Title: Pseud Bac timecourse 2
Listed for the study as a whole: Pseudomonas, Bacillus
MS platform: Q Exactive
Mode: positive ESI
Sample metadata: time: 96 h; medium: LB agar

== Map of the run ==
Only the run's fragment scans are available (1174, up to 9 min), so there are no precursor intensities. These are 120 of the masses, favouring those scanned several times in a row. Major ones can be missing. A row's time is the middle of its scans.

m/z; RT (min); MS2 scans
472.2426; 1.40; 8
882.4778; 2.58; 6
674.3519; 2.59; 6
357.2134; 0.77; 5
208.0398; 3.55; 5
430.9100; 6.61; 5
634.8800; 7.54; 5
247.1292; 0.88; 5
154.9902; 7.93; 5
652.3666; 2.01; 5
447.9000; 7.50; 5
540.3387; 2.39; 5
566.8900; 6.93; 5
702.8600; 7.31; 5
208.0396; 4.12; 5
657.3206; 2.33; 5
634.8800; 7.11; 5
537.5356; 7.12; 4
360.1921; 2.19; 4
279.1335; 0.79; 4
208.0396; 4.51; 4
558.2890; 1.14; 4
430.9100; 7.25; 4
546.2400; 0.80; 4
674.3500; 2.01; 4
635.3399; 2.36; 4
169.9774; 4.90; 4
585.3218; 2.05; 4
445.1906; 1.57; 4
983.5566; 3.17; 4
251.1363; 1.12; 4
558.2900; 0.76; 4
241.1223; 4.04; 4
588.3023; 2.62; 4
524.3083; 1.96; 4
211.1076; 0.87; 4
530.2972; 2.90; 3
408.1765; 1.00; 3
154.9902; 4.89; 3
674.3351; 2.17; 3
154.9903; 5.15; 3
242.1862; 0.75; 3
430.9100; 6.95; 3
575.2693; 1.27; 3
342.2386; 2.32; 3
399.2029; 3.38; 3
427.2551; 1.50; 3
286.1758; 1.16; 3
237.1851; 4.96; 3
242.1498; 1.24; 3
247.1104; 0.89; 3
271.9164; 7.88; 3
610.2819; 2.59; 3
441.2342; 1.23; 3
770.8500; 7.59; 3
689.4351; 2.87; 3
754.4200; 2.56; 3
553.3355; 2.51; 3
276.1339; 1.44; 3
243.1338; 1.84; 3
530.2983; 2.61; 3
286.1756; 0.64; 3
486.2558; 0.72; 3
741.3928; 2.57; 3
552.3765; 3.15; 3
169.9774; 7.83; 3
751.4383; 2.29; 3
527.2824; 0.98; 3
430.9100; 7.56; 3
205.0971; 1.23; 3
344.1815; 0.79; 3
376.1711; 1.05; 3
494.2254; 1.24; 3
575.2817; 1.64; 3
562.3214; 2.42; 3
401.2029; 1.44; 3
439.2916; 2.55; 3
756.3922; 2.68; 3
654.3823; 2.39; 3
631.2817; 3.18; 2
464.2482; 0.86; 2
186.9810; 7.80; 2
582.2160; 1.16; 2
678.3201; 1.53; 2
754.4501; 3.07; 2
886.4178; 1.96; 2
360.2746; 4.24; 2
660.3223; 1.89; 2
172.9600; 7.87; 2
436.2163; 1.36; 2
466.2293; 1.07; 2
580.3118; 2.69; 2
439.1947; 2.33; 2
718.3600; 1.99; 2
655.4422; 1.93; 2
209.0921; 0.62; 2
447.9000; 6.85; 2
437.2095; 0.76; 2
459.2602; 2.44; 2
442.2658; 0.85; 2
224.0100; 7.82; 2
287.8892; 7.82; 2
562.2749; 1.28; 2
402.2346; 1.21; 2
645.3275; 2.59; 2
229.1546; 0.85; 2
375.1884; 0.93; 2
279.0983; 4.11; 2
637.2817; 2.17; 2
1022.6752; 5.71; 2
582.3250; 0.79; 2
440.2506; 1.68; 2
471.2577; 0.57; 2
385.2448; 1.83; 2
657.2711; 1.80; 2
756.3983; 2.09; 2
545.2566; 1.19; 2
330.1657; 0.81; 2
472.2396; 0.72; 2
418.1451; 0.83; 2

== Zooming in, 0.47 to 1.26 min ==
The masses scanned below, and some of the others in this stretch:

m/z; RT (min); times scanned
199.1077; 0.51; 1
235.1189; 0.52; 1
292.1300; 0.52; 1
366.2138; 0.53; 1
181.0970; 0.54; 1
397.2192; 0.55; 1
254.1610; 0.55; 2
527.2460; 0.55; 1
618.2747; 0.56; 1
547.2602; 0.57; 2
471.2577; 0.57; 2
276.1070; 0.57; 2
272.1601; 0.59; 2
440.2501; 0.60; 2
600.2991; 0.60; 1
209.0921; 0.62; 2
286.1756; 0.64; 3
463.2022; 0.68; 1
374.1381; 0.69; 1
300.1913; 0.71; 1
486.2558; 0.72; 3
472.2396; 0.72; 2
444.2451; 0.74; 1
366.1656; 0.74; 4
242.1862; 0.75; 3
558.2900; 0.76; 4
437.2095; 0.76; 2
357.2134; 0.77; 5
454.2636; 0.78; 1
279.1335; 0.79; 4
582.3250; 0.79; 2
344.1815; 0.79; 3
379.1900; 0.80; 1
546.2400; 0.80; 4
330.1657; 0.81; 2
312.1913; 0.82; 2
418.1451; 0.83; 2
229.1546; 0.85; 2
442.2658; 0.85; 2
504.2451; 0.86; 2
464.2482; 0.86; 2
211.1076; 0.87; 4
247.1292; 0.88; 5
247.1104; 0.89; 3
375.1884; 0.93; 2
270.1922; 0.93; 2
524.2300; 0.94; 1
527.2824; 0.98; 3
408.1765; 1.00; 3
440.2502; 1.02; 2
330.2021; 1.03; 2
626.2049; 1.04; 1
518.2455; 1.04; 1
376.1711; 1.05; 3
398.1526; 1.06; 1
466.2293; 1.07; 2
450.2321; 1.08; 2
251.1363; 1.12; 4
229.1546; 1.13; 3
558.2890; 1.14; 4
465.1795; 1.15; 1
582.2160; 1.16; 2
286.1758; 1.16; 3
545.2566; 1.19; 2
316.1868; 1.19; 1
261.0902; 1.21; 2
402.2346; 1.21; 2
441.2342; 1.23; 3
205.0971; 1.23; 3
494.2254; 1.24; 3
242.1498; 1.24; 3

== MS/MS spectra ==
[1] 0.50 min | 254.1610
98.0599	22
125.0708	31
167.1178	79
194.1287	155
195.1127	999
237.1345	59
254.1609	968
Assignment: [M+H]+ of C11H19N5O2; a weak lead is Verpacamide A, NC(N)=NCCCC1NC(=O)C2CCCN2C1=O or something close to it. Confidence 0.60. Class: Carboxylic acids and derivatives.
Assigned peaks:
167.1178 = C9H15N2O+ loss of C2H5N3O
194.1287 = C10H16N3O+ loss of CH4N2O
195.1127 = C10H15N2O2+ loss of CH5N3
237.1345 = C11H17N4O2+ loss of NH3
254.1609 = precursor

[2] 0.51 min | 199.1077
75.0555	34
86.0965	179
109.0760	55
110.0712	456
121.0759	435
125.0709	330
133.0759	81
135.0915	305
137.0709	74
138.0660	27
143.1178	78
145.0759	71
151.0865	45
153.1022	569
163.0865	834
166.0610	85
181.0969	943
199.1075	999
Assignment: Ion C9H15N2O3+, likely [M+H]+ of C9H14N2O3; structure open. Confidence 0.96. Class: Diazines.
Structure candidates for C9H14N2O3 [M+H]+, most likely first:
2-Methyl-3-(2',3',4'-trihydroxybutyl)pyrazine, Cc1nccnc1CC(O)C(O)CO 26%
4-(6-methylpyrazin-2-yl)butane-1,2,3-triol, Cc1cncc(CC(O)C(O)CO)n1 22%
something else 52%
Assigned peaks:
86.0965 = C5H12N+ loss of C4H3NO3
109.0760 = C6H9N2+ loss of C3H6O3
121.0759 = C7H9N2+ loss of C2H6O3
125.0709 = C6H9N2O+ loss of C3H6O2
133.0759 = C8H9N2+
135.0915 = C8H11N2+ loss of CH2O2 + H2O
137.0709 = C7H9N2O+ loss of C2H6O2
143.1178 = C7H15N2O+ loss of C2O2
145.0759 = C9H9N2+ loss of 3 H2O
151.0865 = C8H11N2O+ loss of CH4O2
153.1022 = C8H13N2O+ loss of CH2O2
163.0865 = C9H11N2O+ loss of 2 H2O
181.0969 = C9H13N2O2+ loss of H2O
199.1075 = precursor

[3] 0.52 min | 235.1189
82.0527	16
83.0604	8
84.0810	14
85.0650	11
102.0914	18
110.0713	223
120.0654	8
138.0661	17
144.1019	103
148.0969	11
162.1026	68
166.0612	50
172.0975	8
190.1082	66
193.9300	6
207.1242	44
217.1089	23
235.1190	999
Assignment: Formula C11H14N4O2, ion [M+H]+. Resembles Cyclo(his-pro) (O=C1NC(Cc2cnc[nH]2)C(=O)N2CCCC12) but not peak for peak; possibly an isomer. Belongs to Carboxylic acids and derivatives.
Assigned peaks:
110.0713 = C5H8N3+ loss of C6H7NO2
138.0661 = C6H8N3O+ loss of C5H7NO
162.1026 = C9H12N3+ loss of C2H3NO2
166.0612 = C7H8N3O2+ loss of C4H7N
207.1242 = C10H15N4O+ loss of CO
217.1089 = C11H13N4O+ loss of H2O
235.1190 = precursor

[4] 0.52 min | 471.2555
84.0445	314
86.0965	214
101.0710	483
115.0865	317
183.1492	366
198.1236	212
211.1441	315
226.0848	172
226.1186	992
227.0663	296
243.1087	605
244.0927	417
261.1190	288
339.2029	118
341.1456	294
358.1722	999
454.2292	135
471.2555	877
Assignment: Ion C20H35N6O7+, likely [M+H]+ of C20H34N6O7; structure open. Confidence 0.96. Class: Polypeptides.
Assigned peaks:
84.0445 = C4H6NO+
86.0965 = C5H12N+
101.0710 = C4H9N2O+
115.0865 = C5H11N2O+
183.1492 = C10H19N2O+
198.1236 = C9H16N3O2+
211.1441 = C11H19N2O2+
226.0848 = C12H10N4O+•
226.1186 = C10H16N3O3+
227.0663 = C9H11N2O5+
243.1087 = C9H15N4O4+
244.0927 = C9H14N3O5+
261.1190 = C9H17N4O5+
339.2029 = C16H27N4O4+ loss of C4H8N2O3
341.1456 = C14H21N4O6+ loss of C6H14N2O
358.1722 = C14H24N5O6+ loss of C6H11NO
454.2292 = C20H32N5O7+ loss of NH3
471.2555 = precursor

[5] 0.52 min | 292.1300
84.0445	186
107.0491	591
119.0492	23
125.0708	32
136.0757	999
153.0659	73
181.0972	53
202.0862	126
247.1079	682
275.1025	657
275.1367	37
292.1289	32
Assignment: The ion is C14H18N3O4+. Confidence 1.00. Class: Carboxylic acids and derivatives.
Structure candidates for C14H17N3O4 [M+H]+, most likely first:
NC(=O)CCC1NC(=O)C(Cc2ccc(O)cc2)NC1=O (in silico) 12%
something else 88%
Assigned peaks:
84.0445 = C4H6NO+
107.0491 = C7H7O+ loss of C7H11N3O3
136.0757 = C8H10NO+ loss of C6H8N2O3
153.0659 = C7H9N2O2+ loss of C7H9NO2
181.0972 = C9H13N2O2+ loss of C5H5NO2
202.0862 = C12H12NO2+ loss of C2H6N2O2
247.1079 = C13H15N2O3+ loss of CH3NO
275.1025 = C14H15N2O4+ loss of NH3
292.1289 = precursor

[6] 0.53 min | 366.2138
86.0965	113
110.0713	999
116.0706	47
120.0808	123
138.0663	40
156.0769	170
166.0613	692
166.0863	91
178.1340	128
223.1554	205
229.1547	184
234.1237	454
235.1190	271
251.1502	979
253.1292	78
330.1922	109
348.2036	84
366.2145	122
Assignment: Ion C17H28N5O4+, likely [M+H]+ of C17H27N5O4; structure open. Confidence 0.98.
Structure candidates for C17H27N5O4 [M+H]+, most likely first:
CC(C)CC(N)C(=O)NC(Cc1cnc[nH]1)C(=O)N1CCCC1C(=O)O 47%
CCC(C)C(N)C(=O)NC(Cc1cnc[nH]1)C(=O)N1CCCC1C(=O)O 11%
something else 42%
Assigned peaks:
86.0965 = C5H12N+
110.0713 = C5H8N3+
116.0706 = C5H10NO2+
120.0808 = C8H10N+
138.0663 = C6H8N3O+
156.0769 = C6H10N3O2+
166.0613 = C7H8N3O2+
166.0863 = C9H12NO2+
178.1340 = C10H16N3+ loss of C7H12N2O4
223.1554 = C11H19N4O+ loss of C6H9NO3
229.1547 = C11H21N2O3+ loss of C6H7N3O
234.1237 = C12H16N3O2+ loss of C5H12N2O2
235.1190 = C11H15N4O2+ loss of C6H13NO2
251.1502 = C12H19N4O2+ loss of C5H9NO2
253.1292 = C11H17N4O3+ loss of C6H11NO
330.1922 = C17H24N5O2+ loss of 2 H2O
348.2036 = C17H26N5O3+ loss of H2O
366.2145 = precursor

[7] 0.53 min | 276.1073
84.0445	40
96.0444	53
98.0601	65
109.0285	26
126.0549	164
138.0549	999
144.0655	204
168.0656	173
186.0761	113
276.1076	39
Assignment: [M+H-H2O]+ of C11H19NO8, probably N-Acetylmuramic Acid, CC(=O)NC1C(O)OC(CO)C(O)C1OC(C)C(=O)O. Confidence 0.77. Class: Organooxygen compounds.
Structure candidates, most likely first:
N-Acetylmuramic Acid, CC(=O)NC1C(O)OC(CO)C(O)C1OC(C)C(=O)O as [M+H-H2O]+ 77%
CC(O)=NC1C2OCC(O2)C(O)C1OC(C)C(=O)O as [M+H]+ 13%
something else 10%
Assigned peaks:
84.0445 = C4H6NO+ loss of C7H12O6
96.0444 = C5H6NO+ loss of C6H12O6
98.0601 = C5H8NO+ loss of C6H10O6
126.0549 = C6H8NO2+ loss of C5H10O5
138.0549 = C7H8NO2+ loss of C4H10O5
144.0655 = C6H10NO3+ loss of C5H8O4
168.0656 = C8H10NO3+ loss of C3H8O4
186.0761 = C8H12NO4+ loss of C3H6O3
276.1076 = precursor

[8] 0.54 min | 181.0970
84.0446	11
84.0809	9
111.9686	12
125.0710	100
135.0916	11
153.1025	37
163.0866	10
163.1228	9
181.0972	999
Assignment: Appears at about the same time as scan 2, and the two masses fit one molecule, C9H14N2O3, as [M+H]+ there and [M+H-H2O]+ here. So this ion is probably C9H13N2O2+.
Assigned peaks:
84.0446 = C4H6NO+ loss of C5H7NO
84.0809 = C5H10N+ loss of C4H3NO2
125.0710 = C6H9N2O+ loss of C3H4O
135.0916 = C8H11N2+ loss of CH2O2
153.1025 = C8H13N2O+ loss of CO
163.0866 = C9H11N2O+ loss of H2O
181.0972 = precursor

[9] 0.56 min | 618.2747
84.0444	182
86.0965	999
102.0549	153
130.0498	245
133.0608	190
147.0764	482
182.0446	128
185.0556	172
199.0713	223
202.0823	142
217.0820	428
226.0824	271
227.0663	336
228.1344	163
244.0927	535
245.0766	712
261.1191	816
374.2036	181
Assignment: Ion C24H40N7O12+, likely [M+H]+ of C24H39N7O12; structure open. Confidence 0.99. Class: Polypeptides.
Assigned peaks:
84.0444 = C4H6NO+
86.0965 = C5H12N+
102.0549 = C4H8NO2+
130.0498 = C5H8NO3+
133.0608 = C4H9N2O3+
147.0764 = C5H11N2O3+
182.0446 = C8H8NO4+
185.0556 = C7H9N2O4+
199.0713 = C8H11N2O4+
202.0823 = C7H12N3O4+
217.0820 = C8H13N2O5+
226.0824 = C9H12N3O4+
227.0663 = C9H11N2O5+
228.1344 = C10H18N3O3+
244.0927 = C9H14N3O5+
245.0766 = C9H13N2O6+
261.1191 = C9H17N4O5+

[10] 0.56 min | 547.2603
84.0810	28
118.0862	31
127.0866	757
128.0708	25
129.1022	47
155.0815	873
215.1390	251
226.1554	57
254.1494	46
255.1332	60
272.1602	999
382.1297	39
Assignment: Tentative composition C23H39N4O11+. Confidence 0.61.
Structure candidates for C23H38N4O11 [M+H]+, most likely first:
CC(C)C(N)C(=O)NCC(=O)N1CCCC1C(=O)NC(C(=O)OC1OC(C(=O)O)C(O)C(O)C1O)C(C)C (in silico) 11%
something else 89%
Assigned peaks:
127.0866 = C6H11N2O+
129.1022 = C6H13N2O+
155.0815 = C7H11N2O2+
215.1390 = C10H19N2O3+
226.1554 = C11H20N3O2+
254.1494 = C12H20N3O3+
255.1332 = C12H19N2O4+
272.1602 = C12H22N3O4+

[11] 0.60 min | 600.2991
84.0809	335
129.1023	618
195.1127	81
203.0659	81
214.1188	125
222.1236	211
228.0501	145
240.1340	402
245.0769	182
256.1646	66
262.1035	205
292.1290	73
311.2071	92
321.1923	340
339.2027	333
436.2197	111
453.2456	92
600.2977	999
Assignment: Ion C25H42N7O10+, likely [M+H]+ of C25H41N7O10; structure open. Confidence 0.99. Class: Peptidomimetics.
Structure candidates for C25H41N7O10 [M+H]+, most likely first:
CC(C)C(NC(=O)C(CCCCN)NC(=O)C1CCC(=O)N1)C(=O)NC(CC(N)=O)C(=O)NC(CCC(=O)O)C(=O)O (in silico) 13%
something else 87%
Assigned peaks:
84.0809 = C5H10N+
129.1023 = C6H13N2O+
195.1127 = C10H15N2O2+
203.0659 = C7H11N2O5+
214.1188 = C9H16N3O3+
222.1236 = C11H16N3O2+
228.0501 = C9H10NO6+
240.1340 = C11H18N3O3+
245.0769 = C9H13N2O6+
292.1290 = C14H18N3O4+
321.1923 = C16H25N4O3+
436.2197 = C20H30N5O6+ loss of C5H12N2O4
600.2977 = precursor

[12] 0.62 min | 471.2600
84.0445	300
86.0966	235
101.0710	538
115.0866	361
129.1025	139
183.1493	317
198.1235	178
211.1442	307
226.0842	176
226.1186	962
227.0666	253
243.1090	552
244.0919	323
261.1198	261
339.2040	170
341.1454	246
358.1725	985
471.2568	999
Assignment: Small ions: 129.1025 C6H13N2O+, 115.0866 C5H11N2O+, 101.0710 C4H9N2O+, 86.0966 C5H12N+, 84.0445 C4H6NO+. Possible markers: 86.0966 (leucine or isoleucine immonium), 84.0445 (glutamate or glutamine fragment). Formula: undetermined. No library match.

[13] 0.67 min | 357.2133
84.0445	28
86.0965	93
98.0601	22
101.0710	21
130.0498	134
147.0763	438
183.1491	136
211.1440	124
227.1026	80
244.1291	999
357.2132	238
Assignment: [M+H]+ of C16H28N4O5; a weak lead is Ile-Pro-Gln, CCC(C)C(N)C(=O)N1CCCC1C(=O)NC(CCC(N)=O)C(=O)O or something close to it. Confidence 0.53.
Structure candidates for C16H28N4O5 [M+H]+, most likely first:
Ile-Pro-Gln, CCC(C)C(N)C(=O)N1CCCC1C(=O)NC(CCC(N)=O)C(=O)O 38%
Leu-Pro-Gln, CC(C)CC(N)C(=O)N1CCCC1C(=O)NC(CCC(N)=O)C(=O)O 20%
something else 42%
Assigned peaks:
86.0965 = C5H12N+
130.0498 = C5H8NO3+
147.0763 = C5H11N2O3+
183.1491 = C10H19N2O+ loss of C6H10N2O4
211.1440 = C11H19N2O2+ loss of C5H10N2O3
227.1026 = C10H15N2O4+ loss of C6H14N2O
244.1291 = C10H18N3O4+ loss of C6H11NO
357.2132 = precursor

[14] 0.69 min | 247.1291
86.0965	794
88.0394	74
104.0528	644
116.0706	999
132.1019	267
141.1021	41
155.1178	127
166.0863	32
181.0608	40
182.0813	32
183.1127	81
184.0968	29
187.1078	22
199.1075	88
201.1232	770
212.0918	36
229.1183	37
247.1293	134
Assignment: [M+H]+ of C10H18N2O5; a weak lead is aspartylleucine, CC(C)CC(NC(=O)C(N)CC(=O)O)C(=O)O or something close to it. Confidence 0.56. Class: Carboxylic acids and derivatives. A better scan would help confirm this.
Assigned peaks:
86.0965 = C5H12N+ loss of C5H7NO5
88.0394 = C3H6NO2+ loss of C7H13NO3
116.0706 = C5H10NO2+ loss of C5H9NO3
132.1019 = C6H14NO2+ loss of C4H5NO3
141.1021 = C7H13N2O+ loss of C3H6O4
155.1178 = C8H15N2O+ loss of C2H4O4
183.1127 = C9H15N2O2+ loss of CH2O2 + H2O
199.1075 = C9H15N2O3+ loss of CH4O2
201.1232 = C9H17N2O3+ loss of CH2O2
247.1293 = precursor

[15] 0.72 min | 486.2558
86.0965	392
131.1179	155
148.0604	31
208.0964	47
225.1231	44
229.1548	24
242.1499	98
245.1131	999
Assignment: Tentative composition C21H36N5O8+. Confidence 0.82.
Assigned peaks:
86.0965 = C5H12N+
131.1179 = C6H15N2O+
208.0964 = C11H14NO3+
225.1231 = C11H17N2O3+
242.1499 = C11H20N3O3+
245.1131 = C10H17N2O5+

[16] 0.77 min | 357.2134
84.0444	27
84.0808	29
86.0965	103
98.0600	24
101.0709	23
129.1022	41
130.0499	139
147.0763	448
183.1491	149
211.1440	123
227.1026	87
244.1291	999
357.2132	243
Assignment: [M+H]+ of C16H28N4O5; a weak lead is Ile-Pro-Gln, CCC(C)C(N)C(=O)N1CCCC1C(=O)NC(CCC(N)=O)C(=O)O or something close to it. Confidence 0.53.
Structure candidates for C16H28N4O5 [M+H]+, most likely first:
Ile-Pro-Gln, CCC(C)C(N)C(=O)N1CCCC1C(=O)NC(CCC(N)=O)C(=O)O 38%
Leu-Pro-Gln, CC(C)CC(N)C(=O)N1CCCC1C(=O)NC(CCC(N)=O)C(=O)O 20%
something else 42%
Assigned peaks:
86.0965 = C5H12N+
129.1022 = C6H13N2O+
130.0499 = C5H8NO3+
147.0763 = C5H11N2O3+
183.1491 = C10H19N2O+ loss of C6H10N2O4
211.1440 = C11H19N2O2+ loss of C5H10N2O3
227.1026 = C10H15N2O4+ loss of C6H14N2O
244.1291 = C10H18N3O4+ loss of C6H11NO
357.2132 = precursor

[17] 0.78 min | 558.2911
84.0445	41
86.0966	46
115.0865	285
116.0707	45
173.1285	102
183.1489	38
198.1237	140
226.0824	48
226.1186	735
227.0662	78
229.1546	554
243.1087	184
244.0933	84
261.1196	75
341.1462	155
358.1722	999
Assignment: Ion C23H40N7O9+, likely [M+H]+ of C23H39N7O9; structure open. Confidence 0.88. Class: Polypeptides. A better scan would help confirm this.
Structure candidates for C23H39N7O9 [M+H]+, most likely first:
CC(C)CC(NC(=O)C(N)CO)C(=O)N1CCCC1C(=O)NC(CCC(N)=O)C(=O)NC(CC(N)=O)C(=O)O 13%
CCC(C)C(NC(=O)C(N)CO)C(=O)N1CCCC1C(=O)NC(CCC(N)=O)C(=O)NC(CC(N)=O)C(=O)O (in silico) 7%
something else 80%
Assigned peaks:
84.0445 = C4H6NO+
86.0966 = C5H12N+
115.0865 = C5H11N2O+
116.0707 = C5H10NO2+
173.1285 = C8H17N2O2+
198.1237 = C9H16N3O2+
226.0824 = C9H12N3O4+
226.1186 = C10H16N3O3+
227.0662 = C9H11N2O5+
229.1546 = C11H21N2O3+
243.1087 = C9H15N4O4+
261.1196 = C9H17N4O5+
341.1462 = C14H21N4O6+
358.1722 = C14H24N5O6+

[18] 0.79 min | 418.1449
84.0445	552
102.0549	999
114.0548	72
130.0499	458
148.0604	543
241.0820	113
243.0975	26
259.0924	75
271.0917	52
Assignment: Ion C16H24N3O10+, likely [M+H]+ of C16H23N3O10; structure open. Confidence 0.80.
Assigned peaks:
84.0445 = C4H6NO+
102.0549 = C4H8NO2+
114.0548 = C5H8NO2+
130.0499 = C5H8NO3+
148.0604 = C5H10NO4+
241.0820 = C10H13N2O5+ loss of C6H11NO5
259.0924 = C10H15N2O6+ loss of C6H9NO4
271.0917 = C11H15N2O6+ loss of C5H9NO4

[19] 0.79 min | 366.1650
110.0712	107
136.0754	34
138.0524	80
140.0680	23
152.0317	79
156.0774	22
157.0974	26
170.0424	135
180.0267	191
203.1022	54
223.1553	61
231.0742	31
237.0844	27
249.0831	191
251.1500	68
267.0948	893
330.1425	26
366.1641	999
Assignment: Ion C15H25N3NaO6+, likely [M+Na]+ of C15H25N3O6; structure open. Confidence 0.87.
Structure candidates for C15H25N3O6 [M+Na]+, most likely first:
Pro-Glu-Val, CC(C)C(NC(=O)C(CCC(=O)O)NC(=O)C1CCCN1)C(=O)O 49%
something else 51%
Assigned peaks:
110.0712 = C5H8N3+
138.0524 = C5H9NNaO2+
152.0317 = C5H7NNaO3+
170.0424 = C5H9NNaO4+ loss of C10H16N2O2
180.0267 = C6H7NNaO4+ loss of C9H18N2O2
203.1022 = C8H15N2O4+ loss of C7H10NNaO2
251.1500 = C11H23O6+ loss of C4H2N3Na
267.0948 = C10H16N2NaO5+ loss of C5H9NO
366.1641 = precursor

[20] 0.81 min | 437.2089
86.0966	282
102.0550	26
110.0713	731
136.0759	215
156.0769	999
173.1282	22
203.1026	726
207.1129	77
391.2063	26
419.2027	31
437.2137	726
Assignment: Small ions: 156.0769 C6H10N3O2+, 136.0759 C8H10NO+, 110.0713 C5H8N3+, 86.0966 C5H12N+. Possible markers: 136.0759 (tyrosine immonium), 110.0713 (histidine immonium), 86.0966 (leucine or isoleucine immonium). Formula: undetermined. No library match.

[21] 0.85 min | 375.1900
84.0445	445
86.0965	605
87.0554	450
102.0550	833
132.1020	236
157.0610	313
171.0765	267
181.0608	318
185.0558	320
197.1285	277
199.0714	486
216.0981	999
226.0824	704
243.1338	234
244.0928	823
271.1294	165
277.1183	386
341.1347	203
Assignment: Small ions: 171.0765 C7H11N2O3+, 157.0610 C6H9N2O3+, 132.1020 C6H14NO2+, 102.0550 C4H8NO2+, 87.0554 C3H7N2O+, 86.0965 C5H12N+, 84.0445 C4H6NO+. Possible markers: 86.0965 (leucine or isoleucine immonium), 84.0445 (glutamate or glutamine fragment). Formula: undetermined. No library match.

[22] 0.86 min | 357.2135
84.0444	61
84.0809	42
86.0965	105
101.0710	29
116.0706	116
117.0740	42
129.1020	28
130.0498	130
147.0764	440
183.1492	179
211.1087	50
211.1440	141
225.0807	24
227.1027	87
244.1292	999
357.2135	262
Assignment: [M+H]+ of C16H28N4O5; a weak lead is Ile-Pro-Gln, CCC(C)C(N)C(=O)N1CCCC1C(=O)NC(CCC(N)=O)C(=O)O or something close to it. Confidence 0.50.
Structure candidates for C16H28N4O5 [M+H]+, most likely first:
Ile-Pro-Gln, CCC(C)C(N)C(=O)N1CCCC1C(=O)NC(CCC(N)=O)C(=O)O 12%
Leu-Pro-Gln, CC(C)CC(N)C(=O)N1CCCC1C(=O)NC(CCC(N)=O)C(=O)O 12%
something else 76%
Assigned peaks:
84.0444 = C4H6NO+
84.0809 = C5H10N+
86.0965 = C5H12N+
116.0706 = C5H10NO2+
130.0498 = C5H8NO3+
147.0764 = C5H11N2O3+
183.1492 = C10H19N2O+ loss of C6H10N2O4
211.1440 = C11H19N2O2+ loss of C5H10N2O3
227.1027 = C10H15N2O4+ loss of C6H14N2O
244.1292 = C10H18N3O4+ loss of C6H11NO
357.2135 = precursor

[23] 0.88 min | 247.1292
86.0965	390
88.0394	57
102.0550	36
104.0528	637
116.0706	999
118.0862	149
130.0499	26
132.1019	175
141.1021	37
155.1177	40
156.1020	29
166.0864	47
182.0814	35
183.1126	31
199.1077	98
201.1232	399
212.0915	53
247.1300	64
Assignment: [M+H]+ of C10H18N2O5; a weak lead is Asp-Ile, CCC(C)C(NC(=O)C(N)CC(=O)O)C(=O)O or something close to it. Confidence 0.61. Class: Carboxylic acids and derivatives.
Assigned peaks:
86.0965 = C5H12N+ loss of C5H7NO5
88.0394 = C3H6NO2+ loss of C7H13NO3
116.0706 = C5H10NO2+ loss of C5H9NO3
118.0862 = C5H12NO2+ loss of C5H7NO3
132.1019 = C6H14NO2+ loss of C4H5NO3
155.1177 = C8H15N2O+ loss of C2H4O4
166.0864 = C9H12NO2+
199.1077 = C9H15N2O3+ loss of CH4O2
201.1232 = C9H17N2O3+ loss of CH2O2
212.0915 = C10H14NO4+ loss of H2O + NH3
247.1300 = precursor

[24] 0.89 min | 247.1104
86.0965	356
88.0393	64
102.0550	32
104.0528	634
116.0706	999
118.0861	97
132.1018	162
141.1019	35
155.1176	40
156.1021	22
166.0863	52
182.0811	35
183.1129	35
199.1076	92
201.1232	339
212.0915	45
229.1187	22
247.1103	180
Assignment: [M+H]+ of C10H18N2O3S; probably Methionylproline, CSCCC(N)C(=O)N1CCCC1C(=O)O or a near isomer. Confidence 0.70. Class: Carboxylic acids and derivatives.
Assigned peaks:
86.0965 = C5H12N+ loss of C5H7NO3S
88.0393 = C3H6NO2+ loss of C7H13NOS
104.0528 = C4H10NS+ loss of C6H9NO3
116.0706 = C5H10NO2+ loss of C5H9NOS
118.0861 = C5H12NO2+ loss of C5H7NOS
132.1018 = C6H14NO2+ loss of C4H5NOS
166.0863 = C9H12NO2+
199.1076 = C9H15N2O3+ loss of CH4S
201.1232 = C9H17N2O3+ loss of CH2S
247.1103 = precursor

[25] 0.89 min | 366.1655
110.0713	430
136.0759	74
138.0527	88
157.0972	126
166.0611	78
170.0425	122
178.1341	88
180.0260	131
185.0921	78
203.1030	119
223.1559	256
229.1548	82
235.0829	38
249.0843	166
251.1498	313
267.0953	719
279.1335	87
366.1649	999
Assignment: Ion C15H25N3NaO6+, likely [M+Na]+ of C15H25N3O6; structure open. Confidence 0.86.
Structure candidates for C15H25N3O6 [M+Na]+, most likely first:
Pro-Glu-Val, CC(C)C(NC(=O)C(CCC(=O)O)NC(=O)C1CCCN1)C(=O)O 49%
something else 51%
Assigned peaks:
110.0713 = C5H8N3+
136.0759 = C8H10NO+
138.0527 = C5H9NNaO2+
157.0972 = C7H13N2O2+
166.0611 = C7H8N3O2+
170.0425 = C5H9NNaO4+ loss of C10H16N2O2
178.1341 = C10H16N3+ loss of C5H9NaO6
185.0921 = C8H13N2O3+ loss of C7H12NNaO3
203.1030 = C8H15N2O4+ loss of C7H10NNaO2
223.1559 = C13H21NO2+•
229.1548 = C11H21N2O3+ loss of C4H4NNaO3
249.0843 = C10H14N2NaO4+ loss of C5H11NO2
251.1498 = C11H23O6+ loss of C4H2N3Na
267.0953 = C10H16N2NaO5+ loss of C5H9NO
279.1335 = C14H19N2O4+
366.1649 = precursor

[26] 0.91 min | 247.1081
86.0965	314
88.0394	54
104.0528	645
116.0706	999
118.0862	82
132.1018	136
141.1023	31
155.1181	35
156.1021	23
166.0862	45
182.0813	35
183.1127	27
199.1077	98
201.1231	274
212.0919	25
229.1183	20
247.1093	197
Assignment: Tentative composition C13H15N2O3+. The call may need more than this one scan.

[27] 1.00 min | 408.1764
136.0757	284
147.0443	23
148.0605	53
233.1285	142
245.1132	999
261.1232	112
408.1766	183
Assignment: [M+H]+ of C19H25N3O7; probably Tyr-Pro-Glu, NC(Cc1ccc(O)cc1)C(=O)N1CCCC1C(=O)NC(CCC(=O)O)C(=O)O or a near isomer. Confidence 0.77. Class: Polypeptides.
Assigned peaks:
136.0757 = C8H10NO+
148.0605 = C5H10NO4+
233.1285 = C13H17N2O2+ loss of C6H9NO5
245.1132 = C10H17N2O5+ loss of C9H9NO2
261.1232 = C14H17N2O3+ loss of C5H9NO4
408.1766 = precursor

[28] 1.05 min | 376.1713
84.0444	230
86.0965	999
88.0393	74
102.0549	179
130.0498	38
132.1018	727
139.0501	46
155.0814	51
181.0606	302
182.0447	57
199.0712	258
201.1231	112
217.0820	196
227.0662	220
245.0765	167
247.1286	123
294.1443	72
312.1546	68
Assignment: [M+H]+ of C15H25N3O8; a weak lead is Glu-Asp-Ile, CCC(C)C(NC(=O)C(CC(=O)O)NC(=O)C(N)CCC(=O)O)C(=O)O or something close to it. Confidence 0.52. Class: Polypeptides.
Structure candidates for C15H25N3O8 [M+H]+, most likely first:
Glu-Asp-Ile, CCC(C)C(NC(=O)C(CC(=O)O)NC(=O)C(N)CCC(=O)O)C(=O)O 28%
Glu-Asp-Leu, CC(C)CC(NC(=O)C(CC(=O)O)NC(=O)C(N)CCC(=O)O)C(=O)O 5%
something else 67%
Assigned peaks:
84.0444 = C4H6NO+
86.0965 = C5H12N+
88.0393 = C3H6NO2+
102.0549 = C4H8NO2+
132.1018 = C6H14NO2+
139.0501 = C6H7N2O2+
155.0814 = C7H11N2O2+
181.0606 = C8H9N2O3+ loss of C7H17NO5
182.0447 = C8H8NO4+ loss of C7H18N2O4
199.0712 = C8H11N2O4+ loss of C7H15NO4
201.1231 = C9H17N2O3+ loss of C6H9NO5
217.0820 = C8H13N2O5+ loss of C7H13NO3
227.0662 = C9H11N2O5+ loss of C6H15NO3
245.0765 = C9H13N2O6+ loss of C6H13NO2
247.1286 = C10H19N2O5+ loss of C5H7NO3
294.1443 = C14H20N3O4+
312.1546 = C14H22N3O5+ loss of CH2O2 + H2O

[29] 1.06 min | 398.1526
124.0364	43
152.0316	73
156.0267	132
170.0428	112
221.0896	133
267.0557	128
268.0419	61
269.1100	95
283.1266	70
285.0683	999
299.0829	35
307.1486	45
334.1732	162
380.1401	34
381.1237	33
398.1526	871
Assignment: Comes out with scan 28, and together they fit one molecule, C15H25N3O8, as [M+H]+ there and [M+Na]+ here. Going by this scan only: [M+Na]+ of C15H25N3O8; a weak lead is Asp-Ile-Glu, CCC(C)C(NC(=O)C(N)CC(=O)O)C(=O)NC(CCC(=O)O)C(=O)O or something close to it. Confidence 0.51. Class: Polypeptides.
Assigned peaks:
124.0364 = C4H7NNaO2+
152.0316 = C5H7NNaO3+
156.0267 = C4H7NNaO4+
170.0428 = C5H9NNaO4+
221.0896 = C9H14N2NaO3+ loss of C6H11NO5
268.0419 = C9H11NNaO7+ loss of C6H14N2O
269.1100 = C10H18N2NaO5+ loss of C5H7NO3
283.1266 = C11H20N2NaO5+ loss of C4H5NO3
285.0683 = C9H14N2NaO7+ loss of C6H11NO
398.1526 = precursor

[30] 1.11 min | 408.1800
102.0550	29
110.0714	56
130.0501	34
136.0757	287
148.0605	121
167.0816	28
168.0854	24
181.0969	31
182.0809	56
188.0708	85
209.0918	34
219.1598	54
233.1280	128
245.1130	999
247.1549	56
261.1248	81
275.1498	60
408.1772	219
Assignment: Small ions: 148.0605 C5H10NO4+, 136.0757 C8H10NO+, 110.0714 C5H8N3+. Possible markers: 136.0757 (tyrosine immonium). Ranked ion formulas (unconfirmed): C16H30N3O7S+ 0.20. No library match.

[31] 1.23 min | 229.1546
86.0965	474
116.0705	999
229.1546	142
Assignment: [M+H]+ of C11H20N2O3; a weak lead is H-Ile-Pro-OH, CCC(C)C(N)C(=O)N1CCCC1C(=O)O or something close to it. Confidence 0.67. Class: Carboxylic acids and derivatives.
Structure candidates for C11H20N2O3 [M+H]+, most likely first:
H-Ile-Pro-OH, CCC(C)C(N)C(=O)N1CCCC1C(=O)O 47%
Leucylproline, CC(C)CC(N)C(=O)N1CCCC1C(=O)O 22%
something else 31%
Assigned peaks:
86.0965 = C5H12N+ loss of C6H9NO3
116.0705 = C5H10NO2+ loss of C6H11NO
229.1546 = precursor

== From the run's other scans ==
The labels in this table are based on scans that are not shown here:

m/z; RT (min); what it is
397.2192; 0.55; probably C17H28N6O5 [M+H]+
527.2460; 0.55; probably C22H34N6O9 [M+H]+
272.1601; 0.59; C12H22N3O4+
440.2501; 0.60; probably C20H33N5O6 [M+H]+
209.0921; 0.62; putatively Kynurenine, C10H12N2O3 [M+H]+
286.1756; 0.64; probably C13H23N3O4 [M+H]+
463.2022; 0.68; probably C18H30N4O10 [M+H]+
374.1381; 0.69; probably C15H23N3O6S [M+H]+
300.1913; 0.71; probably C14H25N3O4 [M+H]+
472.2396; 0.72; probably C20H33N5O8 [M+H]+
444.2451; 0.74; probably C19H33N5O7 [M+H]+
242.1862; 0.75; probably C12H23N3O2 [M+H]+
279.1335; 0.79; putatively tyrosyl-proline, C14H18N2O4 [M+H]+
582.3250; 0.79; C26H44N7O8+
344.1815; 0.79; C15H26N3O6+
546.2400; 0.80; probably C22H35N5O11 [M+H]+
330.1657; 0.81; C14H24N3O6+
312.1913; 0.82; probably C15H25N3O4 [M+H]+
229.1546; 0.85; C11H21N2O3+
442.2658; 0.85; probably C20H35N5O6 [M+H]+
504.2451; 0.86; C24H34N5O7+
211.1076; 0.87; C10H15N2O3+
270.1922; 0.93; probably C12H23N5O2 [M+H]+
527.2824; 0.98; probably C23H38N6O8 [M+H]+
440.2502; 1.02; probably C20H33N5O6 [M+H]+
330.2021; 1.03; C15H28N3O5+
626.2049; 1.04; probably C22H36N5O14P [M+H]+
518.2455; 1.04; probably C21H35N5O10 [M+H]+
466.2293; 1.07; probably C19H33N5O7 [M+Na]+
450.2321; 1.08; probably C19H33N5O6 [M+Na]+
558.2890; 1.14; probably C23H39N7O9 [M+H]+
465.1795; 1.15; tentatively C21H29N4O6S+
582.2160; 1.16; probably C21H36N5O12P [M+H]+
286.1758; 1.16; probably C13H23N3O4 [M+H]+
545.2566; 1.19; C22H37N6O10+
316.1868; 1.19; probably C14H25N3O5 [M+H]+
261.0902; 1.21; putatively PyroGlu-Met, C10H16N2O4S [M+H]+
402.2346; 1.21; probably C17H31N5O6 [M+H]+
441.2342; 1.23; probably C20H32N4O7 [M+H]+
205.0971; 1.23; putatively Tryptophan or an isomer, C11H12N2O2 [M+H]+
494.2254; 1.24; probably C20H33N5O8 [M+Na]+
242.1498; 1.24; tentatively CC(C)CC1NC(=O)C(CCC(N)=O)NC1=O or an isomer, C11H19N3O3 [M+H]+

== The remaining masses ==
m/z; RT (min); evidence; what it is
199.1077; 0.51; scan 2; probably C9H14N2O3 [M+H]+
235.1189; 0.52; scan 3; tentatively Cyclo(his-pro) or an isomer, C11H14N4O2 [M+H]+
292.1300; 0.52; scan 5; C14H18N3O4+
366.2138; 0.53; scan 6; probably C17H27N5O4 [M+H]+
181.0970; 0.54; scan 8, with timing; probably [M+H-H2O]+ of the molecule that gives 199.1077 (C9H14N2O3)
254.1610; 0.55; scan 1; tentatively Verpacamide A or an isomer, C11H19N5O2 [M+H]+
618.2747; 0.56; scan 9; probably C24H39N7O12 [M+H]+
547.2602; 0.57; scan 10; tentatively C23H39N4O11+
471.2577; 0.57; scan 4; probably C20H34N6O7 [M+H]+
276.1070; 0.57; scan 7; likely N-Acetylmuramic Acid, C11H19NO8 [M+H-H2O]+
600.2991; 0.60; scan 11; probably C25H41N7O10 [M+H]+
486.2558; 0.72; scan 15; tentatively C21H36N5O8+
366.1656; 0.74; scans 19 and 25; probably C15H25N3O6 [M+Na]+
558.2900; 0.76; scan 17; probably C23H39N7O9 [M+H]+
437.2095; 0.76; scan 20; unassigned
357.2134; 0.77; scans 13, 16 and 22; tentatively Ile-Pro-Gln or an isomer, C16H28N4O5 [M+H]+
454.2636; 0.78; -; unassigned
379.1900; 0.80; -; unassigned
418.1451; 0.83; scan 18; probably C16H23N3O10 [M+H]+
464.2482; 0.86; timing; probably [M+Na]+ of the molecule that gives 442.2658 (C20H35N5O6)
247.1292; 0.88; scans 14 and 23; tentatively aspartylleucine or an isomer, C10H18N2O5 [M+H]+
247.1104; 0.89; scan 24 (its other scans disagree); likely Methionylproline or an isomer, C10H18N2O3S [M+H]+
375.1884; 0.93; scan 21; unassigned
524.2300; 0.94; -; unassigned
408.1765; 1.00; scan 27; likely Tyr-Pro-Glu or an isomer, C19H25N3O7 [M+H]+
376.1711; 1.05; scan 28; tentatively Glu-Asp-Ile or an isomer, C15H25N3O8 [M+H]+
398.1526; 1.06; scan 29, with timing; tentatively Asp-Ile-Glu or an isomer, C15H25N3O8 [M+Na]+, though it may just be [M+Na]+ of the molecule that gives 376.1711 (tentatively Glu-Asp-Ile or an isomer)
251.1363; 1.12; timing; probably [M+Na]+ of the molecule that gives 229.1546 (tentatively H-Ile-Pro-OH or an isomer)
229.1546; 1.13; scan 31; tentatively H-Ile-Pro-OH or an isomer, C11H20N2O3 [M+H]+

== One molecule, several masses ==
- At 0.51 min, 2 masses probably come from one molecule, C9H14N2O3: 199.1077 [M+H]+ and 181.0970 [M+H-H2O]+.
- At 0.85 min, 2 masses probably come from one molecule, C20H35N5O6: 442.2658 [M+H]+ and 464.2482 [M+Na]+.
- At 1.13 min, 2 masses probably come from one molecule, tentatively H-Ile-Pro-OH or an isomer (C11H20N2O3): 229.1546 [M+H]+ and 251.1363 [M+Na]+.